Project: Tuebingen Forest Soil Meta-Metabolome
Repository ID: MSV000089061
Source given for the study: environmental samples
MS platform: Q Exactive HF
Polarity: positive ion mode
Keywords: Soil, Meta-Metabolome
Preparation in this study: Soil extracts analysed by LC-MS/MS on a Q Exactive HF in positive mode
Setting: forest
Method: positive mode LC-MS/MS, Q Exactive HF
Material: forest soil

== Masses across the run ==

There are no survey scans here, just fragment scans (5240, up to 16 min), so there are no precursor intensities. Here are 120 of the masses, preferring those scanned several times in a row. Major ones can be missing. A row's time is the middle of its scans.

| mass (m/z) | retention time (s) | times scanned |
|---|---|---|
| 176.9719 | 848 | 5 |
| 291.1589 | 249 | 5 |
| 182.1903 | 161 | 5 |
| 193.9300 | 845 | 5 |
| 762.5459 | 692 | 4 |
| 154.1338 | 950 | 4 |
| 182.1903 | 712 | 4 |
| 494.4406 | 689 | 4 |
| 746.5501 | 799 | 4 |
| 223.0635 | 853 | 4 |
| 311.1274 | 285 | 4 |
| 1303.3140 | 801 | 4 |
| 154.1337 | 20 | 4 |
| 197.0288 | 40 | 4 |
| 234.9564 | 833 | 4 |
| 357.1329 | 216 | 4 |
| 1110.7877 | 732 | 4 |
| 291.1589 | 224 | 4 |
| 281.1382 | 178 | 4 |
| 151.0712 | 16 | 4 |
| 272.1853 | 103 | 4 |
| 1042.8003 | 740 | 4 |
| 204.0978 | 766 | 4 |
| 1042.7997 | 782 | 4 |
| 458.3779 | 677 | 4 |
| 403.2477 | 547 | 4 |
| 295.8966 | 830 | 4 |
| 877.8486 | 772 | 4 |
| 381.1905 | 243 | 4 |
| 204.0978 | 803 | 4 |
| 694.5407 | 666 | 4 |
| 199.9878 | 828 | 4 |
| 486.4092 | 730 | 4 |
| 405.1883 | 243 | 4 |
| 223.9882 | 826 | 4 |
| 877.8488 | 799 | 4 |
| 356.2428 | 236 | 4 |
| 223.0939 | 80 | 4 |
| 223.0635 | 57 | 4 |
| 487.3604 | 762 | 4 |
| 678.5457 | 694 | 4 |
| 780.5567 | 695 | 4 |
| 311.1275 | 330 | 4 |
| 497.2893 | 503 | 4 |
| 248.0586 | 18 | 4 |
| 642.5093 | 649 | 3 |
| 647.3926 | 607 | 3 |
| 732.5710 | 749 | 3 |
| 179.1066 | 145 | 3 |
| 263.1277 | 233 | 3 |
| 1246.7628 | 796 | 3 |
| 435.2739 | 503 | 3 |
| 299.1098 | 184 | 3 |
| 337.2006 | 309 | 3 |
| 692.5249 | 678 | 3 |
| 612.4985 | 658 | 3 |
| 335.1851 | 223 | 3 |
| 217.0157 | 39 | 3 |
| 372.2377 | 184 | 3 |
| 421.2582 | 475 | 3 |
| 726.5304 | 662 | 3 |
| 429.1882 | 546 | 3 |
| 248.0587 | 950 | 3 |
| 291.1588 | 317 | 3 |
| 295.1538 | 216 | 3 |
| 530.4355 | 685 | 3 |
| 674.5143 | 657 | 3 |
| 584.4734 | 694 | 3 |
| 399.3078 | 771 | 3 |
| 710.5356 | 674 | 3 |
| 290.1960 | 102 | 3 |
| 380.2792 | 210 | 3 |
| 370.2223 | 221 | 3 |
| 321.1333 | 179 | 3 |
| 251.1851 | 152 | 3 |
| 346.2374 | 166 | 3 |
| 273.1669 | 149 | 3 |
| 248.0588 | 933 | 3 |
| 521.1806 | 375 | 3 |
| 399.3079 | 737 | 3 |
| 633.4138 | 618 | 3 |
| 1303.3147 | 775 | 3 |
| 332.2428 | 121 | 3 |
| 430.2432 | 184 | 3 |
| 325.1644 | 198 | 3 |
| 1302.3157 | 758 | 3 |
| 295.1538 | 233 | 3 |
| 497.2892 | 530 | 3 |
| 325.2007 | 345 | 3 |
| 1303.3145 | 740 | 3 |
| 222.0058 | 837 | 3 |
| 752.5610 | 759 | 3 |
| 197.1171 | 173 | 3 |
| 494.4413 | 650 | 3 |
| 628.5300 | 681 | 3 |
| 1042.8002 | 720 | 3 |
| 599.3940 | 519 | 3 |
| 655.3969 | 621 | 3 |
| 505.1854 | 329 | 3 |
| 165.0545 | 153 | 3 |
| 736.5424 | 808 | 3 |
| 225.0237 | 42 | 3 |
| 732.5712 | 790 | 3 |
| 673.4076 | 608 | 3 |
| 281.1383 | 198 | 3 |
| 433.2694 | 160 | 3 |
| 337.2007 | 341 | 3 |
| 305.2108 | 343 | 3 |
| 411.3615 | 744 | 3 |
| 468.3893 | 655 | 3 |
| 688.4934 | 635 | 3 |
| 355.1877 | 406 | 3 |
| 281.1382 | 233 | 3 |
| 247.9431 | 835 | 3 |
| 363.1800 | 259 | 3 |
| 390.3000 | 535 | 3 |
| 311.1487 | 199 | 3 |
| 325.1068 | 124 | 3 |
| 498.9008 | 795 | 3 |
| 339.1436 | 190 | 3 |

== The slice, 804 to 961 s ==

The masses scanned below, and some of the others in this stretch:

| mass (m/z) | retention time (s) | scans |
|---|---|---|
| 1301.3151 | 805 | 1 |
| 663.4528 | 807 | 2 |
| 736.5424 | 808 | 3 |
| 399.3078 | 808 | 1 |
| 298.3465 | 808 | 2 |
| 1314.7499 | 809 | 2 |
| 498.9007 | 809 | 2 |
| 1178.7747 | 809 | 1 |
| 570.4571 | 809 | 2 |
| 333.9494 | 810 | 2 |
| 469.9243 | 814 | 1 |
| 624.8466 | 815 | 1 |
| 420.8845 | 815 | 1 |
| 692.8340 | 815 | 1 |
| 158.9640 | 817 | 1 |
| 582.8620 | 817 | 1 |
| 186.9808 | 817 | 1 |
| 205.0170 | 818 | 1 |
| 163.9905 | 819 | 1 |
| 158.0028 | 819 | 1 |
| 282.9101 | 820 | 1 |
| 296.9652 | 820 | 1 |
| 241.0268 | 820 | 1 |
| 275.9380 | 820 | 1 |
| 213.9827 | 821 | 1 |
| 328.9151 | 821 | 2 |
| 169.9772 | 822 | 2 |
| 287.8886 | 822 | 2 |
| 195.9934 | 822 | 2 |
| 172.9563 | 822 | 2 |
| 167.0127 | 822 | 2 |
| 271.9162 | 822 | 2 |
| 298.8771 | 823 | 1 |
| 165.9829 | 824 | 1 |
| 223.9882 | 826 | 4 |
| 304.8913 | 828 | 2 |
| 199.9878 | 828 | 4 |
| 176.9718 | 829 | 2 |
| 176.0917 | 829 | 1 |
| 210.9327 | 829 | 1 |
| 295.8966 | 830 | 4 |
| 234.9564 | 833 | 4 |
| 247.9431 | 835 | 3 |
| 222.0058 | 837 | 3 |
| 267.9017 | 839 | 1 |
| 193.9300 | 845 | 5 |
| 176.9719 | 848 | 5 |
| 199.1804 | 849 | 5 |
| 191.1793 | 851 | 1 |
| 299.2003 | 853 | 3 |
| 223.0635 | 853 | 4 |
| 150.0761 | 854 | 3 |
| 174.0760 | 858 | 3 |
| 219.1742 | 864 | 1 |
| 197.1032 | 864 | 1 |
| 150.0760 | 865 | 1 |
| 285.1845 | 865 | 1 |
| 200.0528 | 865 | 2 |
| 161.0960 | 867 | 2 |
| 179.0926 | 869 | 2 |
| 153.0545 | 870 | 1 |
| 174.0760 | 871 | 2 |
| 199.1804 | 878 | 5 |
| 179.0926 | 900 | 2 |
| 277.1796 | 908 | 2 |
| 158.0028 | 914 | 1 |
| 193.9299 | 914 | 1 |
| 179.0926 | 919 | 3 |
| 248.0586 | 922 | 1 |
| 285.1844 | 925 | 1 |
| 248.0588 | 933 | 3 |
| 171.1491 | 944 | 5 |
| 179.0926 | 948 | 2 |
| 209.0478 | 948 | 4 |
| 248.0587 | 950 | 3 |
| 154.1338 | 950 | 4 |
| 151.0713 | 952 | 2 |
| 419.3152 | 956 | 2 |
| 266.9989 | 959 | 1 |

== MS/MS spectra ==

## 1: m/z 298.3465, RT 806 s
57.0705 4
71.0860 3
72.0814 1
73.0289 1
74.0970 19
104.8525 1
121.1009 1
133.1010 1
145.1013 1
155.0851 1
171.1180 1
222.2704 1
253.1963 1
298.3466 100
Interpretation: Composition C20H44N+; not identified further.
Annotated peaks:
- 298.3466 C20H44N+ (precursor)
- 74.0970 C4H12N+
- 72.0814 C4H10N+
- 71.0860 C5H11+
- 57.0705 C4H9+

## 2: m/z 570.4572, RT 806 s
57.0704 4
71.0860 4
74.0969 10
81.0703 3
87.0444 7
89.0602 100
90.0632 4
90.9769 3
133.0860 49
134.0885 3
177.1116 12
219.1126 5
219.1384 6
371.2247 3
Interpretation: C29H64NO9+; most likely C29H60O9 as [M+NH4]+. No structure assigned.
Structure candidates for C29H60O9 [M+NH4]+, most likely first:
- 26% CCCCCCCCCCCC(C)OCCOCCOCCOCCOCCOCCOCCOCCO
- 14% CCCCCCCCCCCCCOCCOCCOCCOCCOCCOCCOCCOCCO
- 4% CCCCCCCCCCC(CC)OCCOCCOCCOCCOCCOCCOCCOCCO (in silico)
- 3% CCCCCCC(CCCCCC)OCCOCCOCCOCCOCCOCCOCCOCCO (in silico)
- 53% other
Annotated peaks:
- 219.1384 C14H19O2+
- 177.1116 C8H17O4+
- 89.0602 C4H9O2+
- 87.0444 C4H7O2+

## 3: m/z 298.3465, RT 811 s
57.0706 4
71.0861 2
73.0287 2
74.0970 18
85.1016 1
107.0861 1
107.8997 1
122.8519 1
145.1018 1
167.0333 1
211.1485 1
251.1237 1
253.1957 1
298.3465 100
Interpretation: Composition C20H44N+; not identified further.
Annotated peaks:
- 298.3465 C20H44N+ (precursor)
- 85.1016 C6H13+
- 74.0970 C4H12N+
- 71.0861 C5H11+
- 57.0706 C4H9+

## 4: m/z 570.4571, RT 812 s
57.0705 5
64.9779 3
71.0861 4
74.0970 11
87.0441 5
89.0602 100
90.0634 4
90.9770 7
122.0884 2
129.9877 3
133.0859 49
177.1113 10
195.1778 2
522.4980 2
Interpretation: C29H64NO9+; most likely C29H60O9 as [M+NH4]+. No structure assigned.
Structure candidates for C29H60O9 [M+NH4]+, most likely first:
- 26% CCCCCCCCCCCC(C)OCCOCCOCCOCCOCCOCCOCCOCCO
- 14% CCCCCCCCCCCCCOCCOCCOCCOCCOCCOCCOCCOCCO
- 4% CCCCCCCCCCC(CC)OCCOCCOCCOCCOCCOCCOCCOCCO (in silico)
- 3% CCCCCCC(CCCCCC)OCCOCCOCCOCCOCCOCCOCCOCCO (in silico)
- 53% other
Annotated peaks:
- 89.0602 C4H9O2+
- 87.0441 C4H7O2+
- 57.0705 C4H9+

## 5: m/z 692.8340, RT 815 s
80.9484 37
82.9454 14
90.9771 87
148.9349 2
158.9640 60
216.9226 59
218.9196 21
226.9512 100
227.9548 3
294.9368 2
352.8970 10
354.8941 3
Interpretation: Reads as inorganic or metal-containing ion.

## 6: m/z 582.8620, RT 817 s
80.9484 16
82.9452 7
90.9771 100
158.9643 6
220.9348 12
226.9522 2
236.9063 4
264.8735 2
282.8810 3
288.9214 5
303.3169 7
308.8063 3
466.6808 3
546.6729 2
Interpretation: Reads as inorganic or metal-containing ion.

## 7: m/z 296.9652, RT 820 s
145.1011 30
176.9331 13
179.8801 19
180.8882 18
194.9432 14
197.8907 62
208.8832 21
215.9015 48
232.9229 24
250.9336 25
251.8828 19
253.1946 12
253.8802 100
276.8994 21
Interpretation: Reads as inorganic or metal-containing ion.

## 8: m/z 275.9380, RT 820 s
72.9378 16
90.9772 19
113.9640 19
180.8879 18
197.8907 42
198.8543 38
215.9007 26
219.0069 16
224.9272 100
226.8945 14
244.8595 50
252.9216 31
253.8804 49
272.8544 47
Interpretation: Reads as inorganic or metal-containing ion.

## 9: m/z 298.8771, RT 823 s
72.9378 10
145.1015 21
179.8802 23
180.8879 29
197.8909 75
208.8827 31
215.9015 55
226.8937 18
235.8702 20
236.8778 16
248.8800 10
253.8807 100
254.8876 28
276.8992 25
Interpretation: Reads as inorganic or metal-containing ion.

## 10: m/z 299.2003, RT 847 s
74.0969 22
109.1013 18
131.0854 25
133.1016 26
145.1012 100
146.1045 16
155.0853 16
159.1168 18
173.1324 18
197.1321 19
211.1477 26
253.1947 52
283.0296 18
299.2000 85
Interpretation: Composition C20H27O2+; not identified further.
Annotated peaks:
- 299.2000 C20H27O2+ (precursor)
- 253.1947 C19H25+ (CH2O2 lost)
- 211.1477 C16H19+ (C4H8O2 lost)
- 197.1321 C15H17+
- 155.0853 C12H11+
- 109.1013 C8H13+

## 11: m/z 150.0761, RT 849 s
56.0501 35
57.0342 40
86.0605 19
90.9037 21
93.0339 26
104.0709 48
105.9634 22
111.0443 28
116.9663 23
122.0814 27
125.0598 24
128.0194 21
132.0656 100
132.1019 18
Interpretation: C5H12NO4+; most likely C5H11NO4 as [M+H]+. No structure assigned.
Annotated peaks:
- 132.0656 C5H10NO3+ (H2O lost)
- 122.0814 C4H12NO3+ (CO lost)
- 104.0709 C4H10NO2+ (CH2O2 lost)
- 86.0605 C4H8NO+ (CH2O2 + H2O lost)
- 57.0342 C3H5O+ (C2H7NO3 lost)
- 56.0501 C3H6N+ (C2H6O4 lost)

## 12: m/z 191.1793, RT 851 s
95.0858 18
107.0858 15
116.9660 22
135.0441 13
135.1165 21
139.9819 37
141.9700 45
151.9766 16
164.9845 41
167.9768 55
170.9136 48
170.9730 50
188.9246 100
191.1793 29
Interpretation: Composition C14H23+; not identified further. A better scan would help confirm this. Some main peaks are unassigned, so the spectrum may be mixed.

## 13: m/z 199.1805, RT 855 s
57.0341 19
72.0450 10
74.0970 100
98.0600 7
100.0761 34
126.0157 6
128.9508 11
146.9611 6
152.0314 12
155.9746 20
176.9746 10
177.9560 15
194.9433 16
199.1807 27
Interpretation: C11H23N2O+; most likely C11H22N2O as [M+H]+. No structure assigned.
Structure candidates for C11H22N2O [M+H]+, most likely first:
- 45% 3-cyclohexyl-1,1-diethylurea, CCN(CC)C(=O)NC1CCCCC1
- 55% other
Annotated peaks:
- 199.1807 C11H23N2O+ (precursor)
- 100.0761 C5H10NO+ (C6H13N lost)
- 98.0600 C5H8NO+
- 74.0970 C4H12N+
- 72.0450 C3H6NO+
- 57.0341 C3H5O+

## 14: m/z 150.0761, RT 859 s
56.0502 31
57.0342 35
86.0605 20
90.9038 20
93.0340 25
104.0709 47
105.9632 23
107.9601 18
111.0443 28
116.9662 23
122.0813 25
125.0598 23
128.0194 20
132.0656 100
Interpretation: C5H12NO4+; most likely C5H11NO4 as [M+H]+. No structure assigned.
Annotated peaks:
- 132.0656 C5H10NO3+ (H2O lost)
- 122.0813 C4H12NO3+ (CO lost)
- 104.0709 C4H10NO2+ (CH2O2 lost)
- 86.0605 C4H8NO+ (CH2O2 + H2O lost)
- 57.0342 C3H5O+ (C2H7NO3 lost)
- 56.0502 C3H6N+ (C2H6O4 lost)

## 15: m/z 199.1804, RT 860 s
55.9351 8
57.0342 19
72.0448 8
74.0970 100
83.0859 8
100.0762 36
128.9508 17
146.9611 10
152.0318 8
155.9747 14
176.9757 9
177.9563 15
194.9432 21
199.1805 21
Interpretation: C11H23N2O+; most likely C11H22N2O as [M+H]+. No structure assigned.
Structure candidates for C11H22N2O [M+H]+, most likely first:
- 45% 3-cyclohexyl-1,1-diethylurea, CCN(CC)C(=O)NC1CCCCC1
- 55% other
Annotated peaks:
- 199.1805 C11H23N2O+ (precursor)
- 100.0762 C5H10NO+ (C6H13N lost)
- 83.0859 C6H11+
- 74.0970 C4H12N+
- 72.0448 C3H6NO+
- 57.0342 C3H5O+

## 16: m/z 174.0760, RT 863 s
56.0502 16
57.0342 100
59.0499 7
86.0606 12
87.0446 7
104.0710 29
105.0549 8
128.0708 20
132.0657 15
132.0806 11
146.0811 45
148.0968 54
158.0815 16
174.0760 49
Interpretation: Composition C7H12NO4+; not identified further.
Annotated peaks:
- 174.0760 C7H12NO4+ (precursor)
- 146.0811 C6H12NO3+ (CO lost)
- 132.0657 C5H10NO3+ (C2H2O lost)
- 128.0708 C6H10NO2+ (CH2O2 lost)
- 105.0549 C4H9O3+ (C3H3NO lost)
- 104.0710 C4H10NO2+ (C3H2O2 lost)
- 87.0446 C4H7O2+ (C3H5NO2 lost)
- 86.0606 C4H8NO+ (C3H4O3 lost)
- 59.0499 C3H7O+
- 57.0342 C3H5O+
- 56.0502 C3H6N+

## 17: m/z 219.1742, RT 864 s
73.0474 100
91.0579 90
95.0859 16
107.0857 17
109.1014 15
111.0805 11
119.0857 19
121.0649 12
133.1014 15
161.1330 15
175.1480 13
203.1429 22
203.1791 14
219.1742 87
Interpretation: Composition C15H23O+; not identified further.

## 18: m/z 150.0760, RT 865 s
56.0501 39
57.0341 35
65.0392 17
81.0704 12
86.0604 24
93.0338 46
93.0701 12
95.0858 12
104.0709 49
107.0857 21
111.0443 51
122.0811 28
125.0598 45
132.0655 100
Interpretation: C5H12NO4+; most likely C5H11NO4 as [M+H]+. No structure assigned.
Annotated peaks:
- 132.0655 C5H10NO3+ (H2O lost)
- 122.0811 C4H12NO3+ (CO lost)
- 104.0709 C4H10NO2+ (CH2O2 lost)
- 86.0604 C4H8NO+ (CH2O2 + H2O lost)
- 57.0341 C3H5O+ (C2H7NO3 lost)
- 56.0501 C3H6N+ (C2H6O4 lost)

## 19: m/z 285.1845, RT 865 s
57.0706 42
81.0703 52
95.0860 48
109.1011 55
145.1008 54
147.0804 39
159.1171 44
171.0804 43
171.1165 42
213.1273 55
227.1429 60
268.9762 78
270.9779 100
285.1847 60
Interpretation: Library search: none. No formula scored well. Small ions: 109.1011 C8H13+, 95.0860 C7H11+, 81.0703 C6H9+.

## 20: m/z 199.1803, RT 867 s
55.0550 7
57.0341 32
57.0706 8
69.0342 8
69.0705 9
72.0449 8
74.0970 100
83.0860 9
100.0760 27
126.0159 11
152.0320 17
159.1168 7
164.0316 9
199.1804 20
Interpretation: C11H23N2O+; most likely C11H22N2O as [M+H]+. No structure assigned.
Structure candidates for C11H22N2O [M+H]+, most likely first:
- 29% 3-cyclohexyl-1,1-diethylurea, CCN(CC)C(=O)NC1CCCCC1
- 71% other
Annotated peaks:
- 199.1804 C11H23N2O+ (precursor)
- 100.0760 C5H10NO+ (C6H13N lost)
- 83.0860 C6H11+
- 74.0970 C4H12N+
- 72.0449 C3H6NO+
- 69.0705 C5H9+
- 69.0342 C4H5O+
- 57.0706 C4H9+
- 57.0341 C3H5O+
- 55.0550 C4H7+

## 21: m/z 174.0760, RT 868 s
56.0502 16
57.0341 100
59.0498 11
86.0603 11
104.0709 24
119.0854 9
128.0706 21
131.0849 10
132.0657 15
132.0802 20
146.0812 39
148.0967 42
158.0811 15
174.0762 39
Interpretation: Composition C7H12NO4+; not identified further.
Structure candidates for C7H11NO4 [M+H]+, most likely first:
- 19% 2-(2-oxobutanoylamino)propanoic acid, CCC(=O)C(=O)NC(C)C(=O)O
- 81% other
Annotated peaks:
- 174.0762 C7H12NO4+ (precursor)
- 146.0812 C6H12NO3+ (CO lost)
- 132.0657 C5H10NO3+ (C2H2O lost)
- 128.0706 C6H10NO2+ (CH2O2 lost)
- 104.0709 C4H10NO2+ (C3H2O2 lost)
- 86.0603 C4H8NO+ (C3H4O3 lost)
- 59.0498 C3H7O+
- 57.0341 C3H5O+
- 56.0502 C3H6N+

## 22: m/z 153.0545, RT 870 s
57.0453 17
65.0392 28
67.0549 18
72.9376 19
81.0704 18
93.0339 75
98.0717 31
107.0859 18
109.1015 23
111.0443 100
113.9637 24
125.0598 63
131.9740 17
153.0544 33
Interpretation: Composition C8H9O3+; not identified further.
Annotated peaks:
- 153.0544 C8H9O3+ (precursor)
- 125.0598 C7H9O2+ (CO lost)
- 111.0443 C6H7O2+ (C2H2O lost)
- 93.0339 C6H5O+ (C2H4O2 lost)
- 81.0704 C6H9+ (C2O3 lost)
- 67.0549 C5H7+ (C3H2O3 lost)
- 65.0392 C5H5+ (C3H4O3 lost)

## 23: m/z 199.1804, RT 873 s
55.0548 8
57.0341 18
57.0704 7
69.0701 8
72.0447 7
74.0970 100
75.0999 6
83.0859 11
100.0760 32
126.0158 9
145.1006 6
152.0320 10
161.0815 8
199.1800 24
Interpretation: C11H23N2O+; most likely C11H22N2O as [M+H]+. No structure assigned.
Structure candidates for C11H22N2O [M+H]+, most likely first:
- 29% 3-cyclohexyl-1,1-diethylurea, CCN(CC)C(=O)NC1CCCCC1
- 71% other
Annotated peaks:
- 199.1800 C11H23N2O+ (precursor)
- 100.0760 C5H10NO+ (C6H13N lost)
- 83.0859 C6H11+
- 74.0970 C4H12N+
- 72.0447 C3H6NO+
- 69.0701 C5H9+
- 57.0704 C4H9+
- 57.0341 C3H5O+
- 55.0548 C4H7+

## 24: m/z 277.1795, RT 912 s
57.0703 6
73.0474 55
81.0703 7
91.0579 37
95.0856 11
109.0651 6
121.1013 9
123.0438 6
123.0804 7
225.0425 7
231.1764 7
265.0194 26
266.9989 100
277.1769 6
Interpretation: Reads as siloxane background ion.

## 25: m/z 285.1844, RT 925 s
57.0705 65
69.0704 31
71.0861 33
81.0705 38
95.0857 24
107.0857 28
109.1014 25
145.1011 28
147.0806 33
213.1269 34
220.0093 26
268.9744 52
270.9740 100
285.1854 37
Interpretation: Composition C19H25O2+; not identified further. A better scan would help confirm this.
Annotated peaks:
- 285.1854 C19H25O2+ (precursor)
- 213.1269 C15H17O+ (C4H8O lost)
- 109.1014 C8H13+
- 107.0857 C8H11+
- 95.0857 C7H11+
- 81.0705 C6H9+
- 71.0861 C5H11+
- 69.0704 C5H9+
- 57.0705 C4H9+

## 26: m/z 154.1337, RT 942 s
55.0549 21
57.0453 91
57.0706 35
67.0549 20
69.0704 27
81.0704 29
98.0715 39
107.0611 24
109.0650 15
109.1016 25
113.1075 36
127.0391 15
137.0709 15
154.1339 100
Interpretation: Ion formula probably C8H16N3+.
Annotated peaks:
- 154.1339 C8H16N3+ (precursor)
- 113.1075 C6H13N2+ (C2H3N lost)
- 98.0715 C4H8N3+ (C4H8 lost)
- 81.0704 C6H9+ (C2H7N3 lost)
- 69.0704 C5H9+ (C3H7N3 lost)
- 67.0549 C5H7+ (C3H9N3 lost)
- 57.0706 C4H9+ (C4H7N3 lost)
- 57.0453 C2H5N2+ (C6H11N lost)
- 55.0549 C4H7+ (C4H9N3 lost)

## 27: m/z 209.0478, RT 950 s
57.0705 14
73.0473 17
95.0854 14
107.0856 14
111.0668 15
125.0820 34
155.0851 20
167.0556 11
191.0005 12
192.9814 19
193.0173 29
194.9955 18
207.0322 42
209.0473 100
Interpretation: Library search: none. No formula scored well. Small ions: 111.0668 C4H7N4+.

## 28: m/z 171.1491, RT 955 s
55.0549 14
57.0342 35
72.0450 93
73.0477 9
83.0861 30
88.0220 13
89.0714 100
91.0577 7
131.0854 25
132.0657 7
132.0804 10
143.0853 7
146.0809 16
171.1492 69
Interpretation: C9H19N2O+; most likely C9H18N2O as [M+H]+. No structure assigned.
Annotated peaks:
- 171.1492 C9H19N2O+ (precursor)
- 89.0714 C3H9N2O+ (C6H10 lost)
- 83.0861 C6H11+ (C3H8N2O lost)
- 72.0450 C3H6NO+ (C6H13N lost)
- 57.0342 C3H5O+
- 55.0549 C4H7+

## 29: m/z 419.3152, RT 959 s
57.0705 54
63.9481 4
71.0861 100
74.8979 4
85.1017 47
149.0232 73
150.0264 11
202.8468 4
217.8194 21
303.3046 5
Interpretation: C26H43O4+; most likely C26H42O4 as [M+H]+. No structure assigned. Likely class: Benzene and substituted derivatives.
Annotated peaks:
- 303.3046 C22H39+
- 149.0232 C8H5O3+
- 85.1017 C6H13+
- 71.0861 C5H11+
- 57.0705 C4H9+

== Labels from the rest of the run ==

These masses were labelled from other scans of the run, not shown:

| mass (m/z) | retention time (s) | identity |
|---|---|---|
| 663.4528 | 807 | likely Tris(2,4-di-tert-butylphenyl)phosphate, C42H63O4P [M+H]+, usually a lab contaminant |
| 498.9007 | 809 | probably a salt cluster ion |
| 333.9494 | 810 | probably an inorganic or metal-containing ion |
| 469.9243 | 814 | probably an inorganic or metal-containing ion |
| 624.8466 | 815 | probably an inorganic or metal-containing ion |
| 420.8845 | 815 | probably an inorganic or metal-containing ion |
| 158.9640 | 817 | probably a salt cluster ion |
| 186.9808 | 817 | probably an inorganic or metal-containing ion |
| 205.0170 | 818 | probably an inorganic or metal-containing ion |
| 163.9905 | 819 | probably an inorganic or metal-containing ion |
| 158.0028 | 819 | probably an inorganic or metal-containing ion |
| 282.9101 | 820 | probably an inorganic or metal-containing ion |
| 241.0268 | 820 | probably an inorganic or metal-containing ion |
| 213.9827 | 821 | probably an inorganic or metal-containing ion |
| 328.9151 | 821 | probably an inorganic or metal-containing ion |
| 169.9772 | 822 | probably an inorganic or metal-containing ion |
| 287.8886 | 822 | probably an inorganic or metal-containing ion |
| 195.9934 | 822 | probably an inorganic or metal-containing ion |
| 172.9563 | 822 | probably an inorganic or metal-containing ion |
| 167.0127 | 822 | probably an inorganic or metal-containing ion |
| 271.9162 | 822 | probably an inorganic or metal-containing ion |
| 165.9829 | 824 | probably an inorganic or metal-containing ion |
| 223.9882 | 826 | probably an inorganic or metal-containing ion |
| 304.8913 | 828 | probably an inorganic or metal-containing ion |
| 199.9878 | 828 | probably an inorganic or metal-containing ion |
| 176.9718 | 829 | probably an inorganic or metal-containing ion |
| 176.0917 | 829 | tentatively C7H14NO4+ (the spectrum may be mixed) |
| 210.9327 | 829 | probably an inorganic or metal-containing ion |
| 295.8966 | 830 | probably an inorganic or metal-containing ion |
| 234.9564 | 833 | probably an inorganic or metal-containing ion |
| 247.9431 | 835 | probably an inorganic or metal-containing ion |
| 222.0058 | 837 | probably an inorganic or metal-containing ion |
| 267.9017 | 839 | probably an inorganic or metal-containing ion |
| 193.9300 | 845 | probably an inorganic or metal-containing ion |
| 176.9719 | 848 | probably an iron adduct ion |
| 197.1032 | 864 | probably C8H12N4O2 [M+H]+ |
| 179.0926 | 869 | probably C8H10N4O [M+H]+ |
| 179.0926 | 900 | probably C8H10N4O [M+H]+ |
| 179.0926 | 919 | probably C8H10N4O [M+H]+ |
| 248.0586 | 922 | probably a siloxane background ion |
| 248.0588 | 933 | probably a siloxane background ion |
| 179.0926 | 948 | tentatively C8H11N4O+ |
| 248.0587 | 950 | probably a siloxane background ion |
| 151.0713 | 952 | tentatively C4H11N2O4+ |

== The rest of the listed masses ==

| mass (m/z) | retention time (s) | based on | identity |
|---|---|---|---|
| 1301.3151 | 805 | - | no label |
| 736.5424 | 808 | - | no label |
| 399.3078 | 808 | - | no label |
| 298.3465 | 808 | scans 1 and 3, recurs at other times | C20H44N+ (perhaps background, or a peak's tail) |
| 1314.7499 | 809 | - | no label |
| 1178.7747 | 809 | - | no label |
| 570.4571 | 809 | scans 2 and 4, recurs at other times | probably C29H60O9 [M+NH4]+ (perhaps background, or a peak's tail) |
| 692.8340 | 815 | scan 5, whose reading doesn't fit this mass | no label |
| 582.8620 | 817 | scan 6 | probably an inorganic or metal-containing ion |
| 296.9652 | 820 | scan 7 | probably an inorganic or metal-containing ion |
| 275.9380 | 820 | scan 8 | probably an inorganic or metal-containing ion |
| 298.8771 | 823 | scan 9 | probably an inorganic or metal-containing ion |
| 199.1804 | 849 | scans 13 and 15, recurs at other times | probably C11H22N2O [M+H]+ (perhaps background, or a peak's tail) |
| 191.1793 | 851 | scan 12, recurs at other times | probably C14H23+ (the spectrum may be mixed) (perhaps background, or a peak's tail) |
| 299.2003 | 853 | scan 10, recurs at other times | C20H27O2+ (perhaps background, or a peak's tail) |
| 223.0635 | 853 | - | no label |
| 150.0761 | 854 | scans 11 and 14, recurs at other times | probably C5H11NO4 [M+H]+ (perhaps background, or a peak's tail) |
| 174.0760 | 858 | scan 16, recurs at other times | C7H12NO4+ (perhaps background, or a peak's tail) |
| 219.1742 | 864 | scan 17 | probably C15H23O+ |
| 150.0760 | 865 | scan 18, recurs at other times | probably C5H11NO4 [M+H]+ (perhaps background, or a peak's tail) |
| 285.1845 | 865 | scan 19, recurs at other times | no label (perhaps background, or a peak's tail) |
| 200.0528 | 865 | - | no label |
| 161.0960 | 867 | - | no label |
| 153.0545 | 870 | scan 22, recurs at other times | C8H9O3+ (perhaps background, or a peak's tail) |
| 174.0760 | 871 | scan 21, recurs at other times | C7H12NO4+ (perhaps background, or a peak's tail) |
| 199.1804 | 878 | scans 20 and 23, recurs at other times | probably C11H22N2O [M+H]+ (perhaps background, or a peak's tail) |
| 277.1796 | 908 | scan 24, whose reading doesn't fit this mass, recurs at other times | no label (perhaps background, or a peak's tail) |
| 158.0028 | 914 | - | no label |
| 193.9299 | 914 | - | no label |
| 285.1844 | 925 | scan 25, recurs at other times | probably C19H25O2+ (perhaps background, or a peak's tail) |
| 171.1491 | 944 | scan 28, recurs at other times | probably C9H18N2O [M+H]+ (perhaps background, or a peak's tail) |
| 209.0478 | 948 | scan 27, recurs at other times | no label (perhaps background, or a peak's tail) |
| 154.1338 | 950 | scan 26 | tentatively C8H16N3+ |
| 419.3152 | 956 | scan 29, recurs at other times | probably C26H42O4 [M+H]+ (perhaps background, or a peak's tail) |
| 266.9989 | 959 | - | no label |